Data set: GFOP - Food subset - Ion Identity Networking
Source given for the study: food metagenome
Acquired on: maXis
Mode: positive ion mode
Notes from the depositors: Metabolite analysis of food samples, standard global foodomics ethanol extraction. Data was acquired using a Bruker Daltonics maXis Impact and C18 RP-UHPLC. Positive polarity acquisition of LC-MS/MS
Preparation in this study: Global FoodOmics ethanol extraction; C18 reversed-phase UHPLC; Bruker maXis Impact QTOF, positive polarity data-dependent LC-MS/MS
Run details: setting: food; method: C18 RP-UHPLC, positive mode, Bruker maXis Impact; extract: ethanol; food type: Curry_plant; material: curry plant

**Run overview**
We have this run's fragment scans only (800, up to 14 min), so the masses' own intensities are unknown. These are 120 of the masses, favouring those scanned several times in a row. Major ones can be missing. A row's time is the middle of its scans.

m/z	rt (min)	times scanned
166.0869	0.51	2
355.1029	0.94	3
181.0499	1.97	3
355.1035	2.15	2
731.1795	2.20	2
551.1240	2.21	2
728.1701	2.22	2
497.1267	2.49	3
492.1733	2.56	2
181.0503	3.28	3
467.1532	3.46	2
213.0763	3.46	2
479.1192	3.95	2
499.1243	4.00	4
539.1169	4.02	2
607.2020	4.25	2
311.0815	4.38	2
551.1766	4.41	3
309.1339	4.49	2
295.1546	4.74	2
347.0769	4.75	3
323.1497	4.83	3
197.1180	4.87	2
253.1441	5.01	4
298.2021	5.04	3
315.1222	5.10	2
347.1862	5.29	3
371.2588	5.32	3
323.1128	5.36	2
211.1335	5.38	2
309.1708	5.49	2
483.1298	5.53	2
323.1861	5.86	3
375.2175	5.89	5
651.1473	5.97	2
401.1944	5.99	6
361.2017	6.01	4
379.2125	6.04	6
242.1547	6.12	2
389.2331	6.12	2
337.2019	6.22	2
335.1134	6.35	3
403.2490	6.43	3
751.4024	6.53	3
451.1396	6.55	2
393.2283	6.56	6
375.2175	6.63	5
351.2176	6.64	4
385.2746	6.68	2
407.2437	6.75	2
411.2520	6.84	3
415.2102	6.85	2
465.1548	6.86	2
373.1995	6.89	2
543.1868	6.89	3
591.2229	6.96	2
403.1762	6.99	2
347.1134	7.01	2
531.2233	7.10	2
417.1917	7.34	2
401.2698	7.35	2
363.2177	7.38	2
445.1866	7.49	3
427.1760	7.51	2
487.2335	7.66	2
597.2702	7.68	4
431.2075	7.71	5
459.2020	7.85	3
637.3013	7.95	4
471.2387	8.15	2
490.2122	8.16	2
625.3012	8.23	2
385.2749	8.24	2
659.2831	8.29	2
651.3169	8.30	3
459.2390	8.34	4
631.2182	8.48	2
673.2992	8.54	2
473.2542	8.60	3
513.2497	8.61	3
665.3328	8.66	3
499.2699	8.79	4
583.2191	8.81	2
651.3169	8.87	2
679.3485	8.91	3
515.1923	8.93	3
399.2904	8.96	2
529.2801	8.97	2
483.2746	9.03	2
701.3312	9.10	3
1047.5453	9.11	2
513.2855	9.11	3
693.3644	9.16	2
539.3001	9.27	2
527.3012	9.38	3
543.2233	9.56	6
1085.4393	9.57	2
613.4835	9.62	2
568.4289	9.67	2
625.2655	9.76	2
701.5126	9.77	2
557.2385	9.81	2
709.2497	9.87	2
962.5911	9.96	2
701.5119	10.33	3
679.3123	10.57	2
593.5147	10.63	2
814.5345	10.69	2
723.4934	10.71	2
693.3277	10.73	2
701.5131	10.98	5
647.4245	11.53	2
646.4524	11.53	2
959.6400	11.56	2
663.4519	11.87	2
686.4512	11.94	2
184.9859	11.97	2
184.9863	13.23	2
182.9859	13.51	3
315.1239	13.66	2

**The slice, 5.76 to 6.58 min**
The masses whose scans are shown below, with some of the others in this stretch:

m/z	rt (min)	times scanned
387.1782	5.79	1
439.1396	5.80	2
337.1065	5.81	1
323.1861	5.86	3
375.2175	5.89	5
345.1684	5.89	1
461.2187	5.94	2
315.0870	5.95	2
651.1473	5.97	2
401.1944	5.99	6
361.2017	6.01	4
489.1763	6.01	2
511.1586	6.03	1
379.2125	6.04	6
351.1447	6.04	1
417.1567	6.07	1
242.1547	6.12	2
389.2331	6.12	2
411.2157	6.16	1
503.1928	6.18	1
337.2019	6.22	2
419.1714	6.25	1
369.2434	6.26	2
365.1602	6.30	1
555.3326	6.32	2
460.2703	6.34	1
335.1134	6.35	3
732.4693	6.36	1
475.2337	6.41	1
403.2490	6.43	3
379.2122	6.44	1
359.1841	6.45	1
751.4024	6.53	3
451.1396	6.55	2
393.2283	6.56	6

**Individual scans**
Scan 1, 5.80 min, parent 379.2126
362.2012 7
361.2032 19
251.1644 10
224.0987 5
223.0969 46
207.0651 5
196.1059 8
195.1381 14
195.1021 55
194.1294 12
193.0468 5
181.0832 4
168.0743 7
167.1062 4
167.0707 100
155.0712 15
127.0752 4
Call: Ion C21H31O6+, likely [M+H]+ of C21H30O6; structure open. (p = 0.80).
Peak assignments: 127.0752 = C7H11O2+ | 167.1062 = C10H15O2+ | 194.1294 = C12H18O2+• | 195.1021 = C11H15O3+ | 195.1381 = C12H19O2+ | 207.0651 = C11H11O4+ | 223.0969 = C12H15O4+ | 251.1644 = C15H23O3+ | 361.2032 = C21H29O5+

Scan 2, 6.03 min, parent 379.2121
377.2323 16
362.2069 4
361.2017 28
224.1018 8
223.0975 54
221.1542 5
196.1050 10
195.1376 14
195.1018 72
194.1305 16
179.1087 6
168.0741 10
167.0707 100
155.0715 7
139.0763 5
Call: Ion C21H31O6+, likely [M+H]+ of C21H30O6; structure open. (p = 0.80).
Peak assignments: 139.0763 = C8H11O2+ | 194.1305 = C12H18O2+• | 195.1018 = C11H15O3+ | 195.1376 = C12H19O2+ | 221.1542 = C14H21O2+ | 223.0975 = C12H15O4+ | 361.2017 = C21H29O5+

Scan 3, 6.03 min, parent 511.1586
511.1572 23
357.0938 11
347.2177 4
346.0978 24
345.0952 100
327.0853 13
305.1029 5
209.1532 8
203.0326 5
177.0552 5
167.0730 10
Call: Ion formula probably C25H28NaO10+. (p = 0.74).
Peak assignments: 177.0552 = C10H9O3+ | 203.0326 = C9H8NaO4+ | 209.1532 = C13H21O2+ | 305.1029 = C16H17O6+ | 345.0952 = C16H18NaO7+ | 357.0938 = C17H18NaO7+ | 511.1572 = precursor

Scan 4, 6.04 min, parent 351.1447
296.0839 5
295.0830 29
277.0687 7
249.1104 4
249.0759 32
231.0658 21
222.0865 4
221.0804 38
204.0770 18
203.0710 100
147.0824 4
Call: Ion formula probably C18H23O7+. (p = 0.79).
Peak assignments: 203.0710 = C12H11O3+ | 221.0804 = C12H13O4+ | 231.0658 = C13H11O4+ | 249.0759 = C13H13O5+ | 295.0830 = C14H15O7+
Possible structures for C18H22O7 [M+H]+ (probability): CCOC(=O)C1(C(=O)OCC)CC(=O)c2c(OC)ccc(OC)c2C1 12% | something else 88%

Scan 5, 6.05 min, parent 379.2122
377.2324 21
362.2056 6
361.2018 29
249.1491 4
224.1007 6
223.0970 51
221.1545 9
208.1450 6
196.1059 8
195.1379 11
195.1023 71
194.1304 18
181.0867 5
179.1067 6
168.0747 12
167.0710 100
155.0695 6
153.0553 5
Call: Ion C21H31O6+, likely [M+H]+ of C21H30O6; structure open. (p = 0.80).
Peak assignments: 153.0553 = C8H9O3+ | 179.1067 = C11H15O2+ | 181.0867 = C10H13O3+ | 194.1304 = C12H18O2+• | 195.1023 = C11H15O3+ | 195.1379 = C12H19O2+ | 221.1545 = C14H21O2+ | 223.0970 = C12H15O4+ | 249.1491 = C15H21O3+ | 361.2018 = C21H29O5+

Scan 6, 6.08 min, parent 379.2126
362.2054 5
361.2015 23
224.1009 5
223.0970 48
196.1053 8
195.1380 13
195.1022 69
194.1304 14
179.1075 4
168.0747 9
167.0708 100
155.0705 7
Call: Ion C21H31O6+, likely [M+H]+ of C21H30O6; structure open. (p = 0.81).
Peak assignments: 179.1075 = C11H15O2+ | 194.1304 = C12H18O2+• | 195.1022 = C11H15O3+ | 195.1380 = C12H19O2+ | 223.0970 = C12H15O4+ | 361.2015 = C21H29O5+

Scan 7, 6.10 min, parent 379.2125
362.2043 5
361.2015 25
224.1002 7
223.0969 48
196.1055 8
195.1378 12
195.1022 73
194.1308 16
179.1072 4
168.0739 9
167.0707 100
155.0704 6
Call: Ion C21H31O6+, likely [M+H]+ of C21H30O6; structure open. (p = 0.81).
Peak assignments: 179.1072 = C11H15O2+ | 194.1308 = C12H18O2+• | 195.1022 = C11H15O3+ | 195.1378 = C12H19O2+ | 223.0969 = C12H15O4+ | 361.2015 = C21H29O5+

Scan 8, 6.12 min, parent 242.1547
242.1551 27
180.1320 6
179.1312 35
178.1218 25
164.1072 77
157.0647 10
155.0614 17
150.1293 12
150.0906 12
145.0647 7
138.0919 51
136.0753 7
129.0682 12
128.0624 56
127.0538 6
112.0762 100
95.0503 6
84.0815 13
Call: Composition C16H20NO+; not identified further. (p = 0.98). Class: Piperidines.
Peak assignments: 84.0815 = C5H10N+ | 95.0503 = C6H7O+ | 112.0762 = C6H10NO+ | 127.0538 = C10H7+ | 128.0624 = C10H8+• | 136.0753 = C8H10NO+ | 138.0919 = C8H12NO+ | 145.0647 = C10H9O+ | 157.0647 = C11H9O+ | 164.1072 = C10H14NO+ | 179.1312 = C11H17NO+• | 242.1551 = precursor

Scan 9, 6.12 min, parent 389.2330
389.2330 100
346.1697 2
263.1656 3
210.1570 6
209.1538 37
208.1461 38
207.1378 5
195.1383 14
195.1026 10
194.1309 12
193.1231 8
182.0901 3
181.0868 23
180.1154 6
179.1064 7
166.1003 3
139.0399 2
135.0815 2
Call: Ion C23H33O5+, likely [M+H]+ of C23H32O5; structure open. (p = 0.96). Class: Pyrans.
Peak assignments: 135.0815 = C9H11O+ | 139.0399 = C7H7O3+ | 179.1064 = C11H15O2+ | 180.1154 = C11H16O2+• | 181.0868 = C10H13O3+ | 193.1231 = C12H17O2+ | 194.1309 = C12H18O2+• | 195.1026 = C11H15O3+ | 195.1383 = C12H19O2+ | 207.1378 = C13H19O2+ | 208.1461 = C13H20O2+• | 209.1538 = C13H21O2+ | 263.1656 = C16H23O3+ | 389.2330 = precursor

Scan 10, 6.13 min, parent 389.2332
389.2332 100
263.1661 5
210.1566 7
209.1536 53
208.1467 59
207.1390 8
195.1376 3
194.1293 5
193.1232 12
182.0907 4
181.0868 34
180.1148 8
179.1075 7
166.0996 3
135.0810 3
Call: Ion C23H33O5+, likely [M+H]+ of C23H32O5; structure open. (p = 0.96). Class: Pyrans.
Peak assignments: 135.0810 = C9H11O+ | 179.1075 = C11H15O2+ | 180.1148 = C11H16O2+• | 181.0868 = C10H13O3+ | 193.1232 = C12H17O2+ | 195.1376 = C12H19O2+ | 207.1390 = C13H19O2+ | 208.1467 = C13H20O2+• | 209.1536 = C13H21O2+ | 263.1661 = C16H23O3+ | 389.2332 = precursor

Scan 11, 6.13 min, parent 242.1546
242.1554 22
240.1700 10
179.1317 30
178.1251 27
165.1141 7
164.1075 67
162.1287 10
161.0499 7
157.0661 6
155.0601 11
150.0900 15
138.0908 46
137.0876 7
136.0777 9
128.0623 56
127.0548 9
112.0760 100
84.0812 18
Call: Composition C16H20NO+; not identified further. (p = 0.98). Class: Piperidines.
Peak assignments: 84.0812 = C5H10N+ | 112.0760 = C6H10NO+ | 127.0548 = C10H7+ | 128.0623 = C10H8+• | 138.0908 = C8H12NO+ | 157.0661 = C11H9O+ | 162.1287 = C11H16N+ | 164.1075 = C10H14NO+ | 179.1317 = C11H17NO+• | 242.1554 = precursor

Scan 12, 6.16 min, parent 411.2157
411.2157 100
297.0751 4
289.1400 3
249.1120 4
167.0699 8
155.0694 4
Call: Elutes with scan 9, and the two masses fit one molecule, C23H32O5, as [M+H]+ there and [M+Na]+ here. That would make the ion C23H32NaO5+.
Peak assignments: 249.1120 = C14H17O4+ | 289.1400 = C15H22NaO4+ | 297.0751 = C15H14NaO5+ | 411.2157 = precursor

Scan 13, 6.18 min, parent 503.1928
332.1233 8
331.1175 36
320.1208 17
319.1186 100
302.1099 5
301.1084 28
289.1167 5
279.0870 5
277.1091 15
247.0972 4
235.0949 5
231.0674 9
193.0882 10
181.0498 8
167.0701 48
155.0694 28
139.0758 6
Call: Ion formula probably C26H31O10+. (p = 0.59).
Peak assignments: 139.0758 = C8H11O2+ | 181.0498 = C9H9O4+ | 247.0972 = C14H15O4+ | 277.1091 = C15H17O5+ | 279.0870 = C14H15O6+ | 301.1084 = C17H17O5+ | 319.1186 = C17H19O6+ | 331.1175 = C18H19O6+

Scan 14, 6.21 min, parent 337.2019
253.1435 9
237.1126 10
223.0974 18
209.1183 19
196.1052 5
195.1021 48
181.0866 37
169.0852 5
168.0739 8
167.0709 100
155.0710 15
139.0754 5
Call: Ion formula probably C19H29O5+. (p = 0.71).
Peak assignments: 139.0754 = C8H11O2+ | 181.0866 = C10H13O3+ | 195.1021 = C11H15O3+ | 209.1183 = C12H17O3+ | 223.0974 = C12H15O4+ | 237.1126 = C13H17O4+ | 253.1435 = C14H21O4+

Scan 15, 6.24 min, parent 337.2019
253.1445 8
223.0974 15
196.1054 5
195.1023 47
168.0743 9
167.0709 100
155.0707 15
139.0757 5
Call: Ion C19H29O5+, likely [M+H]+ of C19H28O5; structure open. (p = 0.71).
Peak assignments: 139.0757 = C8H11O2+ | 195.1023 = C11H15O3+ | 223.0974 = C12H15O4+ | 253.1445 = C14H21O4+

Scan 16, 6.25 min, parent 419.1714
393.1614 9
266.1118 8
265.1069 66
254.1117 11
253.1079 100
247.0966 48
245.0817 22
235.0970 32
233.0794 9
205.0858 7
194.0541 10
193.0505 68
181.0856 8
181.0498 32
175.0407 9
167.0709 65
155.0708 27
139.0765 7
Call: Ion C22H27O8+, likely [M+H]+ of C22H26O8; structure open. (p = 0.96).
Peak assignments: 139.0765 = C8H11O2+ | 181.0498 = C9H9O4+ | 181.0856 = C10H13O3+ | 193.0505 = C10H9O4+ | 205.0858 = C12H13O3+ | 235.0970 = C13H15O4+ | 245.0817 = C14H13O4+ | 247.0966 = C14H15O4+ | 253.1079 = C13H17O5+ | 265.1069 = C14H17O5+

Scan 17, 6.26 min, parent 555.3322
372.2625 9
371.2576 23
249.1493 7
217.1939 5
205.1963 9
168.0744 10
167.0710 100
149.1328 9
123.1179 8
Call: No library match. Formula: undetermined. Low-mass fragments fit 149.1328 C11H17+, 123.1179 C9H15+.

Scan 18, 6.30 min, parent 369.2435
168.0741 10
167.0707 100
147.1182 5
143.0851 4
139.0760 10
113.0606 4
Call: Formula only (level 4): ion C24H33O3+; adduct uncertain.
Peak assignments: 113.0606 = C6H9O2+ | 139.0760 = C8H11O2+ | 143.0851 = C11H11+

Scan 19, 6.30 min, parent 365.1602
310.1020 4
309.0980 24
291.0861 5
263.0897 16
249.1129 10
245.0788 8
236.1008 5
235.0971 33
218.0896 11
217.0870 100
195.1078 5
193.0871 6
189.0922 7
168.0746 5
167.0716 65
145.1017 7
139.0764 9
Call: Ion formula probably C19H25O7+. (p = 0.83).
Peak assignments: 139.0764 = C8H11O2+ | 145.1017 = C11H13+ | 189.0922 = C12H13O2+ | 193.0871 = C11H13O3+ | 217.0870 = C13H13O3+ | 235.0971 = C13H15O4+ | 249.1129 = C14H17O4+ | 291.0861 = C15H15O6+ | 309.0980 = C15H17O7+

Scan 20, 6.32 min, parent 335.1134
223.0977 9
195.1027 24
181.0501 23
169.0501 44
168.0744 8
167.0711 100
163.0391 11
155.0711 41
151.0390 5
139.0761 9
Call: Ion C17H19O7+, likely [M+H]+ of C17H18O7; structure open. (p = 0.96).
Peak assignments: 139.0761 = C8H11O2+ | 151.0390 = C8H7O3+ | 163.0391 = C9H7O3+ | 169.0501 = C8H9O4+ | 181.0501 = C9H9O4+ | 195.1027 = C11H15O3+ | 223.0977 = C12H15O4+
Possible structures for C17H18O7 [M+H]+ (probability): CCc1oc(=O)c(Cc2c(O)cc(O)c(C(C)=O)c2O)c(O)c1C (in silico) 12% | something else 88%

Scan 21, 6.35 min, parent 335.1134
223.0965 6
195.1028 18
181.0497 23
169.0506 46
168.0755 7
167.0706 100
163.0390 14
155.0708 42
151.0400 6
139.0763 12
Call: Ion C17H19O7+, likely [M+H]+ of C17H18O7; structure open. (p = 0.96).
Peak assignments: 139.0763 = C8H11O2+ | 151.0400 = C8H7O3+ | 163.0390 = C9H7O3+ | 169.0506 = C8H9O4+ | 181.0497 = C9H9O4+ | 195.1028 = C11H15O3+ | 223.0965 = C12H15O4+
Possible structures for C17H18O7 [M+H]+ (probability): CCc1oc(=O)c(Cc2c(O)cc(O)c(C(C)=O)c2O)c(O)c1C (in silico) 12% | something else 88%

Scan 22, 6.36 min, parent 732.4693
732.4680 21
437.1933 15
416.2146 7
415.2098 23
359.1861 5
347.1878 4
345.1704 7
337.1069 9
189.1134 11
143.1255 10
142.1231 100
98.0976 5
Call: Level 3: C41H65NO10 | [M+H]+ | Spinosyn A or isomer | CCC1CCCC(OC2CCC(N(C)C)C(C)O2)C(C)C(=O)C2=CC3C(C=CC4CC(OC5OC(C)C(OC)C(OC)C5OC)CC43)C2CC(=O)O1. Class: Organic oxygen compounds / Organooxygen compounds.
Peak assignments: 98.0976 = C6H12N+ | 142.1231 = C8H16NO+ | 189.1134 = C9H17O4+ | 732.4680 = precursor

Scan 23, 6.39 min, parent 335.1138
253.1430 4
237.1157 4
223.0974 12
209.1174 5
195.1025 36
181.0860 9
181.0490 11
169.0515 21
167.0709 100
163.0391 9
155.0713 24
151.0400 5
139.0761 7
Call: Ion C17H19O7+, likely [M+H]+ of C17H18O7; structure open. (p = 0.96).
Peak assignments: 139.0761 = C8H11O2+ | 151.0400 = C8H7O3+ | 163.0391 = C9H7O3+ | 181.0490 = C9H9O4+ | 181.0860 = C10H13O3+ | 195.1025 = C11H15O3+ | 223.0974 = C12H15O4+
Possible structures for C17H18O7 [M+H]+ (probability): CCc1oc(=O)c(Cc2c(O)cc(O)c(C(C)=O)c2O)c(O)c1C (in silico) 12% | something else 88%

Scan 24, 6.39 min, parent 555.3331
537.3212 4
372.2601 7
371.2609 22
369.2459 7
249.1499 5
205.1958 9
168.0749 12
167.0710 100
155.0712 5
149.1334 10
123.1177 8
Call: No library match. Formula: undetermined. Low-mass fragments fit 149.1334 C11H17+, 123.1177 C9H15+.

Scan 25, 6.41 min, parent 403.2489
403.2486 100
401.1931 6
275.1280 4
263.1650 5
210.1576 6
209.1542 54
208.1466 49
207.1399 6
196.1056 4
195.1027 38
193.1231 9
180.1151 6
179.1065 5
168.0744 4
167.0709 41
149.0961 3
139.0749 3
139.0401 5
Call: Ion C24H35O5+, likely [M+H]+ of C24H34O5; structure open. (p = 0.93).
Peak assignments: 139.0401 = C7H7O3+ | 139.0749 = C8H11O2+ | 149.0961 = C10H13O+ | 179.1065 = C11H15O2+ | 180.1151 = C11H16O2+• | 193.1231 = C12H17O2+ | 195.1027 = C11H15O3+ | 208.1466 = C13H20O2+• | 209.1542 = C13H21O2+ | 263.1650 = C16H23O3+ | 275.1280 = C16H19O4+ | 403.2486 = precursor

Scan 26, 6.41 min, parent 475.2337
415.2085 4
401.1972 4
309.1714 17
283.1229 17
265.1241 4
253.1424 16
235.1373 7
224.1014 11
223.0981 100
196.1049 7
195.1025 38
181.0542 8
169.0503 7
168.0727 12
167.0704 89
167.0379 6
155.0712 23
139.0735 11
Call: Composition C26H35O8+; not identified further. (p = 0.94).
Peak assignments: 169.0503 = C8H9O4+ | 195.1025 = C11H15O3+ | 223.0981 = C12H15O4+ | 265.1241 = C18H17O2+ | 309.1714 = C17H25O5+ | 401.1972 = C23H29O6+

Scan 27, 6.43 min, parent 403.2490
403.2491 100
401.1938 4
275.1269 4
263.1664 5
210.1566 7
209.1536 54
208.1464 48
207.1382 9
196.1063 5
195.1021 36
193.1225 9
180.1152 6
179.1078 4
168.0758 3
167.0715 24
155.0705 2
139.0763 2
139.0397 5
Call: Ion C24H35O5+, likely [M+H]+ of C24H34O5; structure open. (p = 0.93).
Peak assignments: 139.0397 = C7H7O3+ | 139.0763 = C8H11O2+ | 179.1078 = C11H15O2+ | 180.1152 = C11H16O2+• | 193.1225 = C12H17O2+ | 195.1021 = C11H15O3+ | 207.1382 = C13H19O2+ | 208.1464 = C13H20O2+• | 209.1536 = C13H21O2+ | 275.1269 = C16H19O4+ | 403.2491 = precursor

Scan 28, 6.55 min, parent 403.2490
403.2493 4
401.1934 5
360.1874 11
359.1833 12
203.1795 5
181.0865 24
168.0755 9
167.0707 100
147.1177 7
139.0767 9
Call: Composition C24H35O5+; not identified further. (p = 0.97).
Peak assignments: 147.1177 = C11H15+ | 181.0865 = C10H13O3+ | 203.1795 = C15H23+ | 403.2493 = precursor

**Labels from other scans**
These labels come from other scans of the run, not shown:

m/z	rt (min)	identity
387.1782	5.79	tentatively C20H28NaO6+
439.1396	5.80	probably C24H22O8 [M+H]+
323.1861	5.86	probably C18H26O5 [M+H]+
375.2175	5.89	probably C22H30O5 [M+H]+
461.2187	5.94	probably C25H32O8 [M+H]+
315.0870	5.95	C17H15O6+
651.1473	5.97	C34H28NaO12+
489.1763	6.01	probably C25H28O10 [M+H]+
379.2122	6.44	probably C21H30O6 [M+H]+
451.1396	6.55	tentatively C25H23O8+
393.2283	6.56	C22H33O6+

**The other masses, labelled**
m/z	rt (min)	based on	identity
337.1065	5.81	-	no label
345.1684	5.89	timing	probably [M+Na]+ of the molecule that gives 323.1861 (C18H26O5)
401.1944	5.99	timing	probably [M+Na]+ of the molecule that gives 379.2125 (C21H30O6)
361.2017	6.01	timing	probably [M+H-H2O]+ of the molecule that gives 379.2125 (C21H30O6)
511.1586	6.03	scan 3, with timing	probably [M+Na]+ of the molecule that gives 489.1763 (C25H28O10)
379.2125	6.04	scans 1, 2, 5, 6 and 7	probably C21H30O6 [M+H]+
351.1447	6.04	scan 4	tentatively C18H23O7+
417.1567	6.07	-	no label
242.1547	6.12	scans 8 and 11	C16H20NO+
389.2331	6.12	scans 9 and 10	probably C23H32O5 [M+H]+
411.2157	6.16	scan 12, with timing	probably [M+Na]+ of the molecule that gives 389.2331 (C23H32O5)
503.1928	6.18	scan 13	tentatively C26H31O10+
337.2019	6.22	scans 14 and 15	probably C19H28O5 [M+H]+
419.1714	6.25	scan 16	probably C22H26O8 [M+H]+
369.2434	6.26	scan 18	C24H33O3+
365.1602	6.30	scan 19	tentatively C19H25O7+
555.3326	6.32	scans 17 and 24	no label
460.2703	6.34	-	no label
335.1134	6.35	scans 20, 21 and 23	probably C17H18O7 [M+H]+
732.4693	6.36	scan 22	tentatively Spinosyn A or an isomer, C41H65NO10 [M+H]+
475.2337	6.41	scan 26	C26H35O8+
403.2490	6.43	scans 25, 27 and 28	probably C24H34O5 [M+H]+
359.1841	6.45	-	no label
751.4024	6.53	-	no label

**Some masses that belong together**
- At 5.86 min, 2 masses probably come from one molecule, C18H26O5: 323.1861 [M+H]+ and 345.1684 [M+Na]+.
- At 6.01 min, 2 masses probably come from one molecule, C25H28O10: 489.1763 [M+H]+ and 511.1586 [M+Na]+.
- At 6.04 min, 3 masses probably come from one molecule, C21H30O6: 379.2125 [M+H]+, 401.1944 [M+Na]+ and 361.2017 [M+H-H2O]+.
- At 6.12 min, 2 masses probably come from one molecule, C23H32O5: 389.2331 [M+H]+ and 411.2157 [M+Na]+.